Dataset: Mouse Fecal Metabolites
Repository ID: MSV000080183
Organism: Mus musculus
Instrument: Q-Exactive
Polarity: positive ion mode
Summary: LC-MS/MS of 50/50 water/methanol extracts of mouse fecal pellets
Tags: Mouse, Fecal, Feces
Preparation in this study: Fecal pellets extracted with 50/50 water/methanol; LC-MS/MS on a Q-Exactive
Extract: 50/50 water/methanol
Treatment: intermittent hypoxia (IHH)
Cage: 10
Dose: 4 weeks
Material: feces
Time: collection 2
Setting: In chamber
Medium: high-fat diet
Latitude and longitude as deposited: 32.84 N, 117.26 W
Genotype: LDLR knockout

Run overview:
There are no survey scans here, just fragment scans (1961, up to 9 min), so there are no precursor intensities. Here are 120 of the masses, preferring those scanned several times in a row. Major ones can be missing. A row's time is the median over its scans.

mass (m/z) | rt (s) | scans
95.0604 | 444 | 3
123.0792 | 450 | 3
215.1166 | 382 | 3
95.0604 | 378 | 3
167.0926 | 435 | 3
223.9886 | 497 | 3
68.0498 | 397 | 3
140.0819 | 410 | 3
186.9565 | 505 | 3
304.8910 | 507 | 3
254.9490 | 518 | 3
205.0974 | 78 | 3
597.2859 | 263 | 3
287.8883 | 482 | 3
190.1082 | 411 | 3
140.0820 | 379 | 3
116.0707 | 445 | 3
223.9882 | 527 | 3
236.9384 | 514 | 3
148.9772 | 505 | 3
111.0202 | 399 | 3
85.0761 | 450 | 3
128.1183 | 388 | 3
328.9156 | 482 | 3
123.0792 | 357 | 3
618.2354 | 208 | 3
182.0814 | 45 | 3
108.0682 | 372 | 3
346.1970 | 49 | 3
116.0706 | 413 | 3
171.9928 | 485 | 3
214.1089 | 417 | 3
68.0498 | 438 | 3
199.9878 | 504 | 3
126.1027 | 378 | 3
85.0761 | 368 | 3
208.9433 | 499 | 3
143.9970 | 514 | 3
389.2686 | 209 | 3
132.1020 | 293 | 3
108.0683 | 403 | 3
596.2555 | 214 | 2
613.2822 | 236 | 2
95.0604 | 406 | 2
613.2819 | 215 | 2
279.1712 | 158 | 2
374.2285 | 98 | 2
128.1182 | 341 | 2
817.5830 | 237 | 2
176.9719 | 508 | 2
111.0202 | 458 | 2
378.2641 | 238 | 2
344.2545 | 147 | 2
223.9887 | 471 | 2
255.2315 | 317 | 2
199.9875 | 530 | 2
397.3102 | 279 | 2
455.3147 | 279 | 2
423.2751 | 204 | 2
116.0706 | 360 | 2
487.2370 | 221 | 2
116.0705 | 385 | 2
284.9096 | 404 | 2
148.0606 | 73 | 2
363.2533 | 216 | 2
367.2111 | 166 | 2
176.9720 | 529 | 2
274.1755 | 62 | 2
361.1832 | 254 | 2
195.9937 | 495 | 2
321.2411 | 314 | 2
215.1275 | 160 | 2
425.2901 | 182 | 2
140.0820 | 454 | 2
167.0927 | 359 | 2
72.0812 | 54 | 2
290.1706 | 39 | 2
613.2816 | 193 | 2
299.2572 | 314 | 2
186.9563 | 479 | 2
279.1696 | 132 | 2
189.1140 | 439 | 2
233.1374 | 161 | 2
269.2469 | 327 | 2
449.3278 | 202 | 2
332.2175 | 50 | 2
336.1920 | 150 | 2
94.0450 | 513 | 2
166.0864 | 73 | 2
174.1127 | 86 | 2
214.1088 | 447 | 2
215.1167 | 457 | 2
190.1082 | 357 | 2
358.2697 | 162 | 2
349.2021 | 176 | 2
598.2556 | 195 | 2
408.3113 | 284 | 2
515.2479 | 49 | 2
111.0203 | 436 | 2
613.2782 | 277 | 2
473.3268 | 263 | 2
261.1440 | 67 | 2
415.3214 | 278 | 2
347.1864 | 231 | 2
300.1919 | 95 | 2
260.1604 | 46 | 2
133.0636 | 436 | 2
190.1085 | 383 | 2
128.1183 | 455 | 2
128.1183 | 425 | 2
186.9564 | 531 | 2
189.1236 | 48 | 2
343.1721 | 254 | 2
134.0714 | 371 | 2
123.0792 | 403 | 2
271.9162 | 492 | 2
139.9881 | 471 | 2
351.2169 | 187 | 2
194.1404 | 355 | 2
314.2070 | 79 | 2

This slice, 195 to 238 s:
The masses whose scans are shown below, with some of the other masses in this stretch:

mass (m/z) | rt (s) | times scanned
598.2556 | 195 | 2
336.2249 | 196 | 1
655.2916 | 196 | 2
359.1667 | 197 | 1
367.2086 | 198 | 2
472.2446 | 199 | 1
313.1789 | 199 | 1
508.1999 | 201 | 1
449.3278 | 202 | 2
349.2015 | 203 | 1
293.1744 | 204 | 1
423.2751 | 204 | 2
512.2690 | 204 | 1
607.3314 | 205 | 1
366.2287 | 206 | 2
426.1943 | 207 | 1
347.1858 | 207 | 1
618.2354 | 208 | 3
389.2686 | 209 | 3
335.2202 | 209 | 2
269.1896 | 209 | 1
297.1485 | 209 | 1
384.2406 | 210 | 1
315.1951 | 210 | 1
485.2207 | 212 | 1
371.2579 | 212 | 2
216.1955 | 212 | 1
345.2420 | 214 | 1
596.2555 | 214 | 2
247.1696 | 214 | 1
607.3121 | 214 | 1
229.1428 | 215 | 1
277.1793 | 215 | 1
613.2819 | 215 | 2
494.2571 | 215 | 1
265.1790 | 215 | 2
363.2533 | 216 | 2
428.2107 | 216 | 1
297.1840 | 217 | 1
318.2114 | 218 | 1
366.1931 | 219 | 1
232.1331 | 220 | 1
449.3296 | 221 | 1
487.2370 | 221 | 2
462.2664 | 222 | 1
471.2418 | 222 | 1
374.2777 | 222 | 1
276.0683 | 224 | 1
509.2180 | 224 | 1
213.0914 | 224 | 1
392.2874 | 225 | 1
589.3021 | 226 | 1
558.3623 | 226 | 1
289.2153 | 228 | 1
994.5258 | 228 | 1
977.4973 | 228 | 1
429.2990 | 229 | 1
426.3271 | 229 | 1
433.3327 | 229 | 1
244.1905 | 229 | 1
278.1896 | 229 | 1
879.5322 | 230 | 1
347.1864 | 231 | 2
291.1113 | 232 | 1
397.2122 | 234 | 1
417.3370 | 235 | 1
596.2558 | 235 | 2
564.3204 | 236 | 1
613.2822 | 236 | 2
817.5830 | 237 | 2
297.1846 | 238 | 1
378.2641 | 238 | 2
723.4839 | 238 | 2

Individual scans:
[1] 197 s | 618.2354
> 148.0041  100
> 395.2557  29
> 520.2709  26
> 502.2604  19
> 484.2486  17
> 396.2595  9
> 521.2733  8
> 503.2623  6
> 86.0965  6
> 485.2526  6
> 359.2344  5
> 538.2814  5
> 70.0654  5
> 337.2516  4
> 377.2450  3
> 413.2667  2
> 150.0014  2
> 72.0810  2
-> [M+Na]+ of C26H45NO10S2; a weak lead is 3-Sulfocholyltaurine, CC(CCC(=O)NCCS(=O)(=O)O)C1CCC2C3C(O)CC4CC(OS(=O)(=O)O)CCC4(C)C3CC(O)C12C or something close to it. Estimated probability 0.52. Likely class: Steroids and steroid derivatives.
Ranked candidates for C26H45NO10S2 [M+Na]+:
3-Sulfocholyltaurine, CC(CCC(=O)NCCS(=O)(=O)O)C1CCC2C3C(O)CC4CC(OS(=O)(=O)O)CCC4(C)C3CC(O)C12C, p=0.14
CC(CCC(=O)NCCS(=O)(=O)O)C1CCC2C3C(OS(=O)(=O)O)CC4CC(O)CCC4(C)C3CC(O)C12C, p=0.09
CC(CCC(=O)NCCS(=O)(=O)O)C1CCC2C3C(OS(=O)(=O)O)C(O)C4CC(O)CCC4(C)C3CCC12C, p=0.07
not listed, p=0.70
Assigned peaks:
538.2814: C26H45NNaO7S+ (loss of SO3)
520.2709: C26H43NNaO6S+ (loss of H2O4S)
86.0965: C5H12N+
70.0654: C4H8N+

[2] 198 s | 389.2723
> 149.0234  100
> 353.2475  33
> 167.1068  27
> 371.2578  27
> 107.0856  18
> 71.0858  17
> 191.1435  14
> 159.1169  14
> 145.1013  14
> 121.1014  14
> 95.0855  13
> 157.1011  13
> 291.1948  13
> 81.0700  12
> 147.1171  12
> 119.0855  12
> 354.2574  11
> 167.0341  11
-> By mass alone: 159.1169 C12H15+, 157.1011 C12H13+, 147.1171 C11H15+, 145.1013 C11H13+, 121.1014 C9H13+, 119.0855 C9H11+, 107.0856 C8H11+, 95.0855 C7H11+, 81.0700 C6H9+, 71.0858 C5H11+.

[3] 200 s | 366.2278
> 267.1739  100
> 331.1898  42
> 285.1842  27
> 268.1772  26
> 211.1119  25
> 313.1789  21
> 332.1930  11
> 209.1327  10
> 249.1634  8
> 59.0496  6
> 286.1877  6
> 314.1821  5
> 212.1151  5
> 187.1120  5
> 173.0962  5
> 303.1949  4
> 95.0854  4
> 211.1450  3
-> C20H32NO5+; most likely C20H28O5 as [M+NH4]+. No structure assigned. Estimated probability 0.95. Likely class: Prenol lipids.
Assigned peaks:
331.1898: C20H27O4+ (loss of H2O + NH3)
313.1789: C20H25O3+ (loss of 2 H2O + NH3)
285.1842: C19H25O2+
267.1739: C19H23O+
249.1634: C19H21+
187.1120: C13H15O+
173.0962: C12H13O+
59.0496: C3H7O+

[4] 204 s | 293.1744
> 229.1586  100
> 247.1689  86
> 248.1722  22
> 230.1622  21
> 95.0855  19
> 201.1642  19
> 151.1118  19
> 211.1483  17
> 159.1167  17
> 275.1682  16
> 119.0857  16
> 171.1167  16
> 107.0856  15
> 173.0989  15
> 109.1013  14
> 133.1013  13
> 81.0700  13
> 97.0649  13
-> C17H25O4+; most likely C17H24O4 as [M+H]+. No structure assigned. Estimated probability 0.96.
Ranked candidates for C17H24O4 [M+H]+:
Aquilarabietic acid K, CC1(C(=O)O)CCCC2(C)C3CCC(=O)CC3C(=O)CC12, p=0.40
CC1(C(=O)O)CCCC2(C)C1CCC13OC1C(=O)CCC23, p=0.06
CC1(C(=O)O)CCCC2(C)C1CCC1=CC(=O)CCC12O, p=0.05
not listed, p=0.49
Assigned peaks:
247.1689: C16H23O2+ (loss of CH2O2)
229.1586: C16H21O+ (loss of CH2O2 + H2O)
211.1483: C16H19+
201.1642: C15H21+ (loss of C2H4O4)
171.1167: C13H15+
159.1167: C12H15+
151.1118: C10H15O+
133.1013: C10H13+
119.0857: C9H11+
109.1013: C8H13+
107.0856: C8H11+
97.0649: C6H9O+
95.0855: C7H11+
81.0700: C6H9+

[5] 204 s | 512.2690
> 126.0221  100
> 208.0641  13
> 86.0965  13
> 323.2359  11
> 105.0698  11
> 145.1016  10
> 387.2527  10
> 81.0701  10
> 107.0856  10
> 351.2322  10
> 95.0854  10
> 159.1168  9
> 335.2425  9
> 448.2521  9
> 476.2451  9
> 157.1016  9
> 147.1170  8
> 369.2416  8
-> Level 3: related to the [M+H-2H2O]+ ion of taurohyocholic acid, CC(CCC(=O)NCCS(=O)(=O)O)C1CCC2C3C(O)C(O)C4CC(O)CCC4(C)C3CCC12C, with +O2 (+31.9898 Da). Ion formula C26H42NO7S+. The formula is firmer than the structure.
Assigned peaks:
387.2527: C24H35O4+
369.2416: C24H33O3+
351.2322: C24H31O2+
208.0641: C7H14NO4S+
159.1168: C12H15+
157.1016: C12H13+
147.1170: C11H15+
145.1016: C11H13+
126.0221: C2H8NO3S+
107.0856: C8H11+
105.0698: C8H9+
95.0854: C7H11+
81.0701: C6H9+

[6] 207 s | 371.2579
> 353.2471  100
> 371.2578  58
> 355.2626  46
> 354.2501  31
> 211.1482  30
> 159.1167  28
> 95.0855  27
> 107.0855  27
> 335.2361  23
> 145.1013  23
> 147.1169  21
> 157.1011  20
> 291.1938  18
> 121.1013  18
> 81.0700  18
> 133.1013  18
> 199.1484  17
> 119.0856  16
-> Ion formula C24H35O3+; adduct and structure open. Estimated probability 1.00. Likely class: Steroids and steroid derivatives. Possibly formed in the source.
Assigned peaks:
371.2578: C24H35O3+ (precursor)
353.2471: C24H33O2+ (loss of H2O)
335.2361: C24H31O+ (loss of 2 H2O)
291.1938: C18H27O3+ (loss of C6H8)
211.1482: C16H19+
199.1484: C15H19+
159.1167: C12H15+
157.1011: C12H13+
147.1169: C11H15+
145.1013: C11H13+
133.1013: C10H13+
121.1013: C9H13+
119.0856: C9H11+
107.0855: C8H11+
95.0855: C7H11+
81.0700: C6H9+

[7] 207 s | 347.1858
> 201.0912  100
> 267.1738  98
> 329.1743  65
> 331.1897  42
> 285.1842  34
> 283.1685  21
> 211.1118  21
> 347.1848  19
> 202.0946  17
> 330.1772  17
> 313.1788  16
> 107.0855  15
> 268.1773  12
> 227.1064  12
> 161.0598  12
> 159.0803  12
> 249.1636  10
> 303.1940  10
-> Ion formula C20H27O5+; adduct and structure open. Estimated probability 1.00.
Assigned peaks:
347.1848: C20H27O5+ (precursor)
329.1743: C20H25O4+ (loss of H2O)
303.1940: C19H27O3+ (loss of CO2)
285.1842: C19H25O2+ (loss of CH2O3)
283.1685: C19H23O2+ (loss of CH2O2 + H2O)
267.1738: C19H23O+ (loss of CH4O4)
249.1636: C19H21+
227.1064: C15H15O2+
211.1118: C15H15O+
201.0912: C13H13O2+
161.0598: C10H9O2+
159.0803: C11H11O+
107.0855: C8H11+

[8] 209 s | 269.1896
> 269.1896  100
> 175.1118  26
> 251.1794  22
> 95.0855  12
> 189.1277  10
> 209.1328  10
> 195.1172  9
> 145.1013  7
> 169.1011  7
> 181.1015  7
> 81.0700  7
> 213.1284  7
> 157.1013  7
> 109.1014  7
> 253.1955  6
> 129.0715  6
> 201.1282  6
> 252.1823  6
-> Ion formula C19H25O+; adduct and structure open. Estimated probability 1.00.
Assigned peaks:
269.1896: C19H25O+ (precursor)
251.1794: C19H23+ (loss of H2O)
213.1284: C15H17O+ (loss of C4H8)
209.1328: C16H17+ (loss of C3H8O)
201.1282: C14H17O+ (loss of C5H8)
195.1172: C15H15+ (loss of C4H10O)
189.1277: C13H17O+ (loss of C6H8)
181.1015: C14H13+ (loss of C5H12O)
175.1118: C12H15O+ (loss of C7H10)
169.1011: C13H13+
157.1013: C12H13+
145.1013: C11H13+
109.1014: C8H13+
95.0855: C7H11+
81.0700: C6H9+

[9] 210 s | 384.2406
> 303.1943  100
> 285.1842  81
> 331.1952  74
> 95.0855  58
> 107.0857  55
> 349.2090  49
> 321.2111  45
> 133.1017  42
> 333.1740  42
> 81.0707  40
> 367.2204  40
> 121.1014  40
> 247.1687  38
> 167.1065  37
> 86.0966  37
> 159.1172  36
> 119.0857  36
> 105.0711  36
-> Ion formula C20H34NO6+; adduct and structure open. Estimated probability 0.99.
Assigned peaks:
303.1943: C19H27O3+
285.1842: C19H25O2+
247.1687: C16H23O2+
167.1065: C10H15O2+
159.1172: C12H15+
133.1017: C10H13+
121.1014: C9H13+
119.0857: C9H11+
107.0857: C8H11+
105.0711: C8H9+
95.0855: C7H11+
81.0707: C6H9+

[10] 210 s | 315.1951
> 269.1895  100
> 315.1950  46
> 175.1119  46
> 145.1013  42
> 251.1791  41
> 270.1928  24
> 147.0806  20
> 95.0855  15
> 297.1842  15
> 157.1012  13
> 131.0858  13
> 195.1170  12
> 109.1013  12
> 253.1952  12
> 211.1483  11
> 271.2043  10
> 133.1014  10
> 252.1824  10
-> Ion formula C20H27O3+; adduct and structure open. Estimated probability 1.00.
Assigned peaks:
315.1950: C20H27O3+ (precursor)
297.1842: C20H25O2+ (loss of H2O)
271.2043: C19H27O+ (loss of CO2)
269.1895: C19H25O+ (loss of CH2O2)
253.1952: C19H25+ (loss of CH2O3)
251.1791: C19H23+ (loss of CH2O2 + H2O)
211.1483: C16H19+
195.1170: C15H15+
175.1119: C12H15O+
157.1012: C12H13+
147.0806: C10H11O+
145.1013: C11H13+
133.1014: C10H13+
131.0858: C10H11+
109.1013: C8H13+
95.0855: C7H11+

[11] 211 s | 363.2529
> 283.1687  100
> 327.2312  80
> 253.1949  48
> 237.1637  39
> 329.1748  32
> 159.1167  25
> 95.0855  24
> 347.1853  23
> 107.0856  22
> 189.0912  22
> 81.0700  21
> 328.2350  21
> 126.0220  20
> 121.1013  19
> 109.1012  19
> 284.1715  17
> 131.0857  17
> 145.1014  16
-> Ion formula C22H35O4+; adduct and structure open. Estimated probability 1.00. Likely class: Steroids and steroid derivatives.
Assigned peaks:
327.2312: C22H31O2+ (loss of 2 H2O)
283.1687: C19H23O2+
253.1949: C19H25+
189.0912: C12H13O2+
159.1167: C12H15+
145.1014: C11H13+
131.0857: C10H11+
121.1013: C9H13+
109.1012: C8H13+
107.0856: C8H11+
95.0855: C7H11+
81.0700: C6H9+

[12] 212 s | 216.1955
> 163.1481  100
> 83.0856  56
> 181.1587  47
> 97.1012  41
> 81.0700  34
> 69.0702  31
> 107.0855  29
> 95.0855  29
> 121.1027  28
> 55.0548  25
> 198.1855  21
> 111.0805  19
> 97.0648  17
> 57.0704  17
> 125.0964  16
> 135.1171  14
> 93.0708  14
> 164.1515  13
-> Ion formula C12H26NO2+; adduct and structure open. Estimated probability 1.00.
Assigned peaks:
198.1855: C12H24NO+ (loss of H2O)
181.1587: C12H21O+ (loss of H2O + NH3)
163.1481: C12H19+ (loss of 2 H2O + NH3)
135.1171: C10H15+
111.0805: C7H11O+
107.0855: C8H11+
97.1012: C7H13+
97.0648: C6H9O+
95.0855: C7H11+
93.0708: C7H9+
83.0856: C6H11+
81.0700: C6H9+
69.0702: C5H9+
57.0704: C4H9+
55.0548: C4H7+

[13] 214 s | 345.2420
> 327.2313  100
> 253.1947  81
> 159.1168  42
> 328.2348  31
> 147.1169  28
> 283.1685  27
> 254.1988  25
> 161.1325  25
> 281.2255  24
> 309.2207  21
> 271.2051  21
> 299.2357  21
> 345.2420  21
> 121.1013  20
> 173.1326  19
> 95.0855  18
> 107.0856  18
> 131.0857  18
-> Ion formula C22H33O3+; adduct and structure open. Estimated probability 1.00.
Ranked candidates:
Dinorhyocholic acid, CC(C(=O)O)C1CCC2C3C(O)C(O)C4CC(O)CCC4(C)C3CCC12C as [M+H-2H2O]+, p=0.17
CC1C(=O)OC2CC3C4CCC5CC6OC6CC5(C)C4CCC3(C)C21 as [M+H]+, p=0.09
CC1C(=O)OC2CC3C4CCC5CC(O)C(O)CC5(C)C4CCC3(C)C21 as [M+H-H2O]+, p=0.07
CC(C(=O)O)C1CCC2C3CC(=O)C45CC4CCC5(C)C3CCC12C as [M+H]+, p=0.04
CC1C(=O)OC2CC3C4CCC5CC(=O)CCC5(C)C4CCC3(C)C21 as [M+H]+, p=0.04
not listed, p=0.59
Assigned peaks:
345.2420: C22H33O3+ (precursor)
327.2313: C22H31O2+ (loss of H2O)
309.2207: C22H29O+ (loss of 2 H2O)
299.2357: C21H31O+ (loss of CH2O2)
283.1685: C19H23O2+
281.2255: C21H29+ (loss of CH2O2 + H2O)
271.2051: C19H27O+ (loss of C3H6O2)
253.1947: C19H25+ (loss of C3H8O3)
173.1326: C13H17+
161.1325: C12H17+
159.1168: C12H15+
147.1169: C11H15+
131.0857: C10H11+
121.1013: C9H13+
107.0856: C8H11+
95.0855: C7H11+

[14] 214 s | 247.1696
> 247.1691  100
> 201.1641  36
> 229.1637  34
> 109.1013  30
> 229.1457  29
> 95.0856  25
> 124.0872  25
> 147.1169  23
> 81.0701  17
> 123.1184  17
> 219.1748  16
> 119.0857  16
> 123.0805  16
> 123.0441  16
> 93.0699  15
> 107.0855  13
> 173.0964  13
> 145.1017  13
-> Ion formula C16H23O2+; adduct and structure open. Estimated probability 1.00.
Assigned peaks:
247.1691: C16H23O2+ (precursor)
219.1748: C15H23O+ (loss of CO)
201.1641: C15H21+ (loss of CH2O2)
173.0964: C12H13O+ (loss of C4H10O)
147.1169: C11H15+
145.1017: C11H13+
123.0805: C8H11O+
123.0441: C7H7O2+
119.0857: C9H11+
109.1013: C8H13+
107.0855: C8H11+
95.0856: C7H11+
93.0699: C7H9+
81.0701: C6H9+

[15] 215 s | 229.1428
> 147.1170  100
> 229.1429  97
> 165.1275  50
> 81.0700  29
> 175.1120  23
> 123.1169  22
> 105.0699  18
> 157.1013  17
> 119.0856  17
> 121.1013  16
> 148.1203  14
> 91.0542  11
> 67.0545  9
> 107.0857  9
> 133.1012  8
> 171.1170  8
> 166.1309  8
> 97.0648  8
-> Ion formula C12H21O4+; adduct and structure open. Estimated probability 1.00.
Assigned peaks:
229.1429: C12H21O4+ (precursor)
175.1120: C12H15O+ (loss of 3 H2O)
165.1275: C11H17O+ (loss of CH2O2 + H2O)
157.1013: C12H13+
147.1170: C11H15+
133.1012: C10H13+
123.1169: C9H15+
121.1013: C9H13+
119.0856: C9H11+
107.0857: C8H11+
105.0699: C8H9+
97.0648: C6H9O+
91.0542: C7H7+
81.0700: C6H9+
67.0545: C5H7+

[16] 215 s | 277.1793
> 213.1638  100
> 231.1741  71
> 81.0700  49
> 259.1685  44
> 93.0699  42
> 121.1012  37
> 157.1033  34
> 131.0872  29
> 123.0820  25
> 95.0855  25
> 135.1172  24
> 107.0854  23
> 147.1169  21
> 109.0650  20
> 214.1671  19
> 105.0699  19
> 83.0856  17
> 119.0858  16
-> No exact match. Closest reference: a known compound, C=C1CCC2C(C)(C(=O)O)CCCC2(C)C1CCC(=CCO)CO ([M+H-H2O]+ 319.2268), shifted by -42.0470 (-C3H6). Ion formula C17H25O3+. The link is tentative.
Assigned peaks:
259.1685: C17H23O2+ (loss of H2O)
231.1741: C16H23O+ (loss of CH2O2)
213.1638: C16H21+ (loss of CH2O2 + H2O)
147.1169: C11H15+
135.1172: C10H15+
121.1012: C9H13+
119.0858: C9H11+
109.0650: C7H9O+
107.0854: C8H11+
105.0699: C8H9+
95.0855: C7H11+
93.0699: C7H9+
81.0700: C6H9+

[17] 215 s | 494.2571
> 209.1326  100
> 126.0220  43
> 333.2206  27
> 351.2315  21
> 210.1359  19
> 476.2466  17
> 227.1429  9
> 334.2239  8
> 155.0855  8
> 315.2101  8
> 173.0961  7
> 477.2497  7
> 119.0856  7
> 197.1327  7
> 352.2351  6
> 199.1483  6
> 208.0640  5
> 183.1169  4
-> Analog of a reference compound (CC(CCC(=O)NCCS(=O)(=O)O)C1CCC2C3C=CC4CC(=O)CCC4(C)C3CC(O)C12C); mass difference -2.0157, -H2. Ion C26H40NO6S+, neutral C26H39NO6S. The link is tentative.
Assigned peaks:
476.2466: C26H38NO5S+ (loss of H2O)
351.2315: C24H31O2+
333.2206: C24H29O+
315.2101: C24H27+
227.1429: C16H19O+
209.1326: C16H17+
208.0640: C7H14NO4S+
199.1483: C15H19+
197.1327: C15H17+
183.1169: C14H15+
173.0961: C12H13O+
155.0855: C12H11+
126.0220: C2H8NO3S+
119.0856: C9H11+

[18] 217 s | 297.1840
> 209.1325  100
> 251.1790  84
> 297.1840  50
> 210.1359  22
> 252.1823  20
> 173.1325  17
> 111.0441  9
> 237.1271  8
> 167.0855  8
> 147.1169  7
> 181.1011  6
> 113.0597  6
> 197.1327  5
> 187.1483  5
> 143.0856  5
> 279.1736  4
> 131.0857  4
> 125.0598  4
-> C20H25O2+; most likely C20H24O2 as [M+H]+. No structure assigned. Estimated probability 0.95.
Ranked candidates for C20H24O2 [M+H]+:
CC(C)c1ccc2c(c1)CCC1C3=C(CCC21C)C(=O)OC3, p=0.44
not listed, p=0.56
Assigned peaks:
297.1840: C20H25O2+ (precursor)
279.1736: C20H23O+ (loss of H2O)
251.1790: C19H23+ (loss of CH2O2)
237.1271: C17H17O+ (loss of C3H8O)
209.1325: C16H17+ (loss of C4H8O2)
197.1327: C15H17+
187.1483: C14H19+
181.1011: C14H13+
173.1325: C13H17+
167.0855: C13H11+
147.1169: C11H15+
143.0856: C11H11+
131.0857: C10H11+
125.0598: C7H9O2+
113.0597: C6H9O2+
111.0441: C6H7O2+

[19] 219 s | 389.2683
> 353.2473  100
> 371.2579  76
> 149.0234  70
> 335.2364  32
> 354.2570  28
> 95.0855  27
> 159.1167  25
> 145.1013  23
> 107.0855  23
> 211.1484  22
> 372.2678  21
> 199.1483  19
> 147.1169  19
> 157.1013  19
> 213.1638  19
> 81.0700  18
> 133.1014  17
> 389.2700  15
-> Ion formula C24H37O4+; adduct and structure open. Estimated probability 1.00. Likely class: Steroids and steroid derivatives.
Assigned peaks:
389.2700: C24H37O4+ (precursor)
372.2678: C24H36O3+•
371.2579: C24H35O3+ (loss of H2O)
354.2570: C24H34O2+•
353.2473: C24H33O2+ (loss of 2 H2O)
335.2364: C24H31O+ (loss of 3 H2O)
213.1638: C16H21+
211.1484: C16H19+
199.1483: C15H19+
159.1167: C12H15+
157.1013: C12H13+
149.0234: C8H5O3+
147.1169: C11H15+
145.1013: C11H13+
133.1014: C10H13+
107.0855: C8H11+
95.0855: C7H11+
81.0700: C6H9+

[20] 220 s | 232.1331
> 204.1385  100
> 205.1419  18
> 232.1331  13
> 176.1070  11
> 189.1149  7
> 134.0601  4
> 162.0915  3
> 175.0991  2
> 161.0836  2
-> Ion formula C14H18NO2+; adduct and structure open. Estimated probability 1.00.
Assigned peaks:
232.1331: C14H18NO2+ (precursor)
204.1385: C13H18NO+ (loss of CO)
176.1070: C11H14NO+ (loss of C3H4O)

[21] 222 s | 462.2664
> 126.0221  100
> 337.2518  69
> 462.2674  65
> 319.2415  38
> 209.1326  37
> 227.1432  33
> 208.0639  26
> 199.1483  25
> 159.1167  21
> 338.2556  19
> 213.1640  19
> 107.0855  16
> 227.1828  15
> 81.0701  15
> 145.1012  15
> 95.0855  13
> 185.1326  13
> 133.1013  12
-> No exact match. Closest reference: Taurodeoxycholic acid, CC(CCC(=O)NCCS(=O)(=O)O)C1CCC2C3CCC4CC(O)CCC4(C)C3CC(O)C12C ([M+H-2H2O]+ 464.2829), shifted by -2.0157 (-H2). Ion formula C26H40NO4S+. The formula is firmer than the structure.
Assigned peaks:
462.2674: C26H40NO4S+ (precursor)
337.2518: C24H33O+
319.2415: C24H31+
227.1828: C14H27S+
227.1432: C16H19O+
213.1640: C16H21+
209.1326: C16H17+
208.0639: C7H14NO4S+
199.1483: C15H19+
185.1326: C14H17+
159.1167: C12H15+
145.1012: C11H13+
133.1013: C10H13+
126.0221: C2H8NO3S+
107.0855: C8H11+

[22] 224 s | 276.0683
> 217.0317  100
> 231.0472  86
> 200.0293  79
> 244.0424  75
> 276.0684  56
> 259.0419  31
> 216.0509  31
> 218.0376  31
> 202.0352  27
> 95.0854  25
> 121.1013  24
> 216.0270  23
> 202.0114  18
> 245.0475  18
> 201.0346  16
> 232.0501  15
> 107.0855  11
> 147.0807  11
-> Ion formula C14H14NO3S+; adduct and structure open. Estimated probability 0.90.
Assigned peaks:
276.0684: C14H14NO3S+ (precursor)
259.0419: C14H11O3S+ (loss of NH3)
244.0424: C13H10NO2S+ (loss of CH4O)
231.0472: C13H11O2S+ (loss of CH3NO)
217.0317: C12H9O2S+ (loss of C2H5NO)
200.0293: C12H8OS+•
147.0807: C10H11O+
107.0855: C8H11+

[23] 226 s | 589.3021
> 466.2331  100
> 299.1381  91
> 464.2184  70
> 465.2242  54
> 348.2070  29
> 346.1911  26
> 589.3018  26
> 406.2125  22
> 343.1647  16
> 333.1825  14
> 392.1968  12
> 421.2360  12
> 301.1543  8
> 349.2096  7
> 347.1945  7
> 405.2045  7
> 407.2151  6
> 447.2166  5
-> C33H41N4O6+; most likely C33H40N4O6 as [M+H]+. No structure assigned. Estimated probability 0.97. Likely class: Tetrapyrroles and derivatives.
Assigned peaks:
589.3018: C33H41N4O6+ (precursor)
466.2331: C26H32N3O5+
465.2242: C28H33O6+
464.2184: C26H30N3O5+
447.2166: C28H31O5+
406.2125: C24H28N3O3+
392.1968: C23H26N3O3+
348.2070: C22H26N3O+
346.1911: C22H24N3O+
343.1647: C19H23N2O4+
333.1825: C18H25N2O4+
301.1543: C17H21N2O3+
299.1381: C17H19N2O3+

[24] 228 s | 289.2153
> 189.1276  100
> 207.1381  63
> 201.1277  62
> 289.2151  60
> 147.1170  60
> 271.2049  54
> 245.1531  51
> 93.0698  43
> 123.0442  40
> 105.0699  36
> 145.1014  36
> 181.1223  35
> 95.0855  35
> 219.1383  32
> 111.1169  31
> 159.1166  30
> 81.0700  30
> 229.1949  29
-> Ion formula C19H29O2+; adduct and structure open. Estimated probability 1.00.
Assigned peaks:
289.2151: C19H29O2+ (precursor)
271.2049: C19H27O+ (loss of H2O)
245.1531: C16H21O2+ (loss of C3H8)
229.1949: C17H25+ (loss of C2H4O2)
219.1383: C14H19O2+ (loss of C5H10)
207.1381: C13H19O2+ (loss of C6H10)
201.1277: C14H17O+ (loss of C5H12O)
189.1276: C13H17O+
181.1223: C11H17O2+
159.1166: C12H15+
147.1170: C11H15+
145.1014: C11H13+
123.0442: C7H7O2+
111.1169: C8H15+
105.0699: C8H9+
95.0855: C7H11+
93.0698: C7H9+
81.0700: C6H9+

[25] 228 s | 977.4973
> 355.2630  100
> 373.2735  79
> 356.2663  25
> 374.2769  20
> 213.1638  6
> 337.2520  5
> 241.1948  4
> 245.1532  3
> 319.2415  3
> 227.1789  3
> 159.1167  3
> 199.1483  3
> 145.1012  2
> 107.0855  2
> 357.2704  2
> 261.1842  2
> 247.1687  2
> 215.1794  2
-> Ion formula C48H81O16S2+; adduct and structure open. Estimated probability 1.00. Likely class: Steroids and steroid derivatives.
Ranked candidates for C24H40O8S [2M+H]+:
Cholic acid 3-sulfate, CC(CCC(=O)O)C1CCC2C3C(O)CC4CC(OS(=O)(=O)O)CCC4(C)C3CC(O)C12C, p=0.13
not listed, p=0.87
Assigned peaks:
373.2735: C24H37O3+
355.2630: C24H35O2+
337.2520: C24H33O+
213.1638: C16H21+

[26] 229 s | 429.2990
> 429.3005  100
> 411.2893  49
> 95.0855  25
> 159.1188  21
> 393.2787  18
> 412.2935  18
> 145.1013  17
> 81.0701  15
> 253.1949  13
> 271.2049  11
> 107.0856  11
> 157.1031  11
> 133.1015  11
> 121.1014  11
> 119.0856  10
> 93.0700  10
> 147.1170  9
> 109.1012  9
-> Ion formula C27H41O4+; adduct and structure open. Estimated probability 1.00. Likely class: Steroids and steroid derivatives.
Assigned peaks:
429.3005: C27H41O4+ (precursor)
411.2893: C27H39O3+ (loss of H2O)
393.2787: C27H37O2+ (loss of 2 H2O)
271.2049: C19H27O+
253.1949: C19H25+
147.1170: C11H15+
145.1013: C11H13+
133.1015: C10H13+
121.1014: C9H13+
119.0856: C9H11+
109.1012: C8H13+
107.0856: C8H11+
95.0855: C7H11+
93.0700: C7H9+
81.0701: C6H9+

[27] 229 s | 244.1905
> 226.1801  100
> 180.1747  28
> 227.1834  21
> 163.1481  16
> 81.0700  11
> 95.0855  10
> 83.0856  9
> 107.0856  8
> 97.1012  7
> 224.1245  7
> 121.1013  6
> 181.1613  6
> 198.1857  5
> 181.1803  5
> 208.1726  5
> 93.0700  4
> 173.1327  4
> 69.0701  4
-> C13H26NO3+; most likely C13H25NO3 as [M+H]+. No structure assigned. Estimated probability 0.97. Likely class: Fatty Acyls.
Ranked candidates for C13H25NO3 [M+H]+:
13-amino-13-oxotridecanoic acid, NC(=O)CCCCCCCCCCCC(=O)O (in silico), p=0.21
not listed, p=0.79
Assigned peaks:
226.1801: C13H24NO2+ (loss of H2O)
198.1857: C12H24NO+ (loss of CH2O2)
180.1747: C12H22N+ (loss of CH2O2 + H2O)
173.1327: C13H17+
163.1481: C12H19+
121.1013: C9H13+
107.0856: C8H11+
97.1012: C7H13+
95.0855: C7H11+
93.0700: C7H9+
83.0856: C6H11+
81.0700: C6H9+

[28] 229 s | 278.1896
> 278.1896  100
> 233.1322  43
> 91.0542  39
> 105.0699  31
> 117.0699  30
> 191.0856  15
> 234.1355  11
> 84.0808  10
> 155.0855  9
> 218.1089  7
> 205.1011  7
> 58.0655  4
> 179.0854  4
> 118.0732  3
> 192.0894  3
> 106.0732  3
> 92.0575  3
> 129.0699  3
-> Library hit: Amitriptyline; C20H23N; [M+H]+; CN(C)CCC=C1c2ccccc2CCc2ccccc21. Class: Dibenzocycloheptenes.
Assigned peaks:
278.1896: C20H24N+ (precursor)
233.1322: C18H17+ (loss of C2H7N)
218.1089: C17H14+•
205.1011: C16H13+ (*C=C1c2ccccc2CCc2ccccc21)
191.0856: C15H11+ (loss of C5H13N)
179.0854: C14H11+ (loss of C6H13N)
155.0855: C12H11+
129.0699: C10H9+
117.0699: C9H9+
105.0699: C8H9+
91.0542: C7H7+ benzyl/tropylium
84.0808: C5H10N+
58.0655: C3H8N+ dimethyliminium

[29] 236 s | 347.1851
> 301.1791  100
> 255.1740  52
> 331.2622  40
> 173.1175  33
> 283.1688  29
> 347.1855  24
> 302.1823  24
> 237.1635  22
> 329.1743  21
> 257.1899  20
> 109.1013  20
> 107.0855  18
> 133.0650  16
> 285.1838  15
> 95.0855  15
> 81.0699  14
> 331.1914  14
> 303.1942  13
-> C20H27O5+; most likely C20H26O5 as [M+H]+. No structure assigned. Estimated probability 0.92.
Assigned peaks:
347.1855: C20H27O5+ (precursor)
329.1743: C20H25O4+ (loss of H2O)
303.1942: C19H27O3+ (loss of CO2)
301.1791: C19H25O3+ (loss of CH2O2)
285.1838: C19H25O2+ (loss of CH2O3)
283.1688: C19H23O2+ (loss of CH2O2 + H2O)
257.1899: C18H25O+ (loss of C2H2O4)
255.1740: C18H23O+ (loss of C2H4O4)
237.1635: C18H21+
173.1175: C9H17O3+
133.0650: C9H9O+
109.1013: C8H13+
107.0855: C8H11+
95.0855: C7H11+
81.0699: C6H9+

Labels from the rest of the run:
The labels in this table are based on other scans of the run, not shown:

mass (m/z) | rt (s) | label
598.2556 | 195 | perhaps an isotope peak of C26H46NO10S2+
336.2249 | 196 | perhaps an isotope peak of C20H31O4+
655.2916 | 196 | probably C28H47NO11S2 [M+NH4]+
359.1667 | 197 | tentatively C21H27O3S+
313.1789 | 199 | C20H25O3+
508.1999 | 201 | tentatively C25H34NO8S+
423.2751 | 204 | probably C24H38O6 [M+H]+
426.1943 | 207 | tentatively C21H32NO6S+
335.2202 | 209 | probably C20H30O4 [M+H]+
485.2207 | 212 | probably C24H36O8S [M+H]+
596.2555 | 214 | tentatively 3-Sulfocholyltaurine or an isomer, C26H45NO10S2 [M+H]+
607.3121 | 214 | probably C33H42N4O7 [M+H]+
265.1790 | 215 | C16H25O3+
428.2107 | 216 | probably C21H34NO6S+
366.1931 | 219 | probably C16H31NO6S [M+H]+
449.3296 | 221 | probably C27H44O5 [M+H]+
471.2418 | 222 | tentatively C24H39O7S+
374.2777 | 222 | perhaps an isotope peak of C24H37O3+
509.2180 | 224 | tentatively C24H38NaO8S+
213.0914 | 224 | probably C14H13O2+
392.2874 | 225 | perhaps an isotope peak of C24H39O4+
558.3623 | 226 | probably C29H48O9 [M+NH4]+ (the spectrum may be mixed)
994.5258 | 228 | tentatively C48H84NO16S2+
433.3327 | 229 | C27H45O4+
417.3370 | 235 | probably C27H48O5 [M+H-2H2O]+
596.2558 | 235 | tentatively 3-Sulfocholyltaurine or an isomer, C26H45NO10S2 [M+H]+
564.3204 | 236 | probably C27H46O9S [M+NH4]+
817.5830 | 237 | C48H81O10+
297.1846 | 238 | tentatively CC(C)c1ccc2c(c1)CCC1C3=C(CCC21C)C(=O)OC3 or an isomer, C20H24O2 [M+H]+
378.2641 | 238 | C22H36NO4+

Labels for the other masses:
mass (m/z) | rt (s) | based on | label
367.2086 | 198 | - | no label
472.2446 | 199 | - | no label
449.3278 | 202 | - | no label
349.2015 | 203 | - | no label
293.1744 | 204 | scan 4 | probably C17H24O4 [M+H]+
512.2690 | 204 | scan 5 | C26H42NO7S+
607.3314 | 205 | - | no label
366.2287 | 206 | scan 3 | probably C20H28O5 [M+NH4]+
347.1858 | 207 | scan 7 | C20H27O5+
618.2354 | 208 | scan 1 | tentatively 3-Sulfocholyltaurine or an isomer, C26H45NO10S2 [M+Na]+
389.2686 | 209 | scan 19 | C24H37O4+
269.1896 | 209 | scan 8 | C19H25O+
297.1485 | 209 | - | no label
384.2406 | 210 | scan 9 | C20H34NO6+
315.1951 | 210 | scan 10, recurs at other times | C20H27O3+ (perhaps background, or a peak's tail)
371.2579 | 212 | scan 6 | C24H35O3+
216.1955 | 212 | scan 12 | C12H26NO2+
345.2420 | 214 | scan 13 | C22H33O3+
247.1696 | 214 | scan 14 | C16H23O2+
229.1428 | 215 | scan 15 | C12H21O4+
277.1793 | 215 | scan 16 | C17H25O3+
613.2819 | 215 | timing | probably [M+NH4]+ of the molecule that gives 596.2555 (tentatively 3-Sulfocholyltaurine or an isomer)
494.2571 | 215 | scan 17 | C26H40NO6S+
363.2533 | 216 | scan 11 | C22H35O4+
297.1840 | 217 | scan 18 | probably C20H24O2 [M+H]+
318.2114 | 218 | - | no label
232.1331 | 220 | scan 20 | C14H18NO2+
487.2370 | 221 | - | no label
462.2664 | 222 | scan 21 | C26H40NO4S+
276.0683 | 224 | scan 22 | C14H14NO3S+
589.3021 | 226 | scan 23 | probably C33H40N4O6 [M+H]+
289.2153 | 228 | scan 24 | C19H29O2+
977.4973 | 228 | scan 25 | C48H81O16S2+
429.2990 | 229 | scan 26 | C27H41O4+
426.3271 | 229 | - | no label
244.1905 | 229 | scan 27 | probably C13H25NO3 [M+H]+
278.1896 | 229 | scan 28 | putatively Amitriptyline, C20H23N [M+H]+
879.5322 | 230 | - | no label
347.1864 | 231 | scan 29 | probably C20H26O5 [M+H]+
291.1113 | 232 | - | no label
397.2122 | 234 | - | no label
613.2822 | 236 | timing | probably [M+NH4]+ of the molecule that gives 596.2558 (tentatively 3-Sulfocholyltaurine or an isomer)
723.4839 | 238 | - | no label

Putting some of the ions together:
- At 214 s, 2 masses probably come from one molecule, tentatively 3-Sulfocholyltaurine or an isomer (C26H45NO10S2): 596.2555 [M+H]+ and 613.2819 [M+NH4]+.
- At 235 s, 2 masses probably come from one molecule, tentatively 3-Sulfocholyltaurine or an isomer (C26H45NO10S2): 596.2558 [M+H]+ and 613.2822 [M+NH4]+.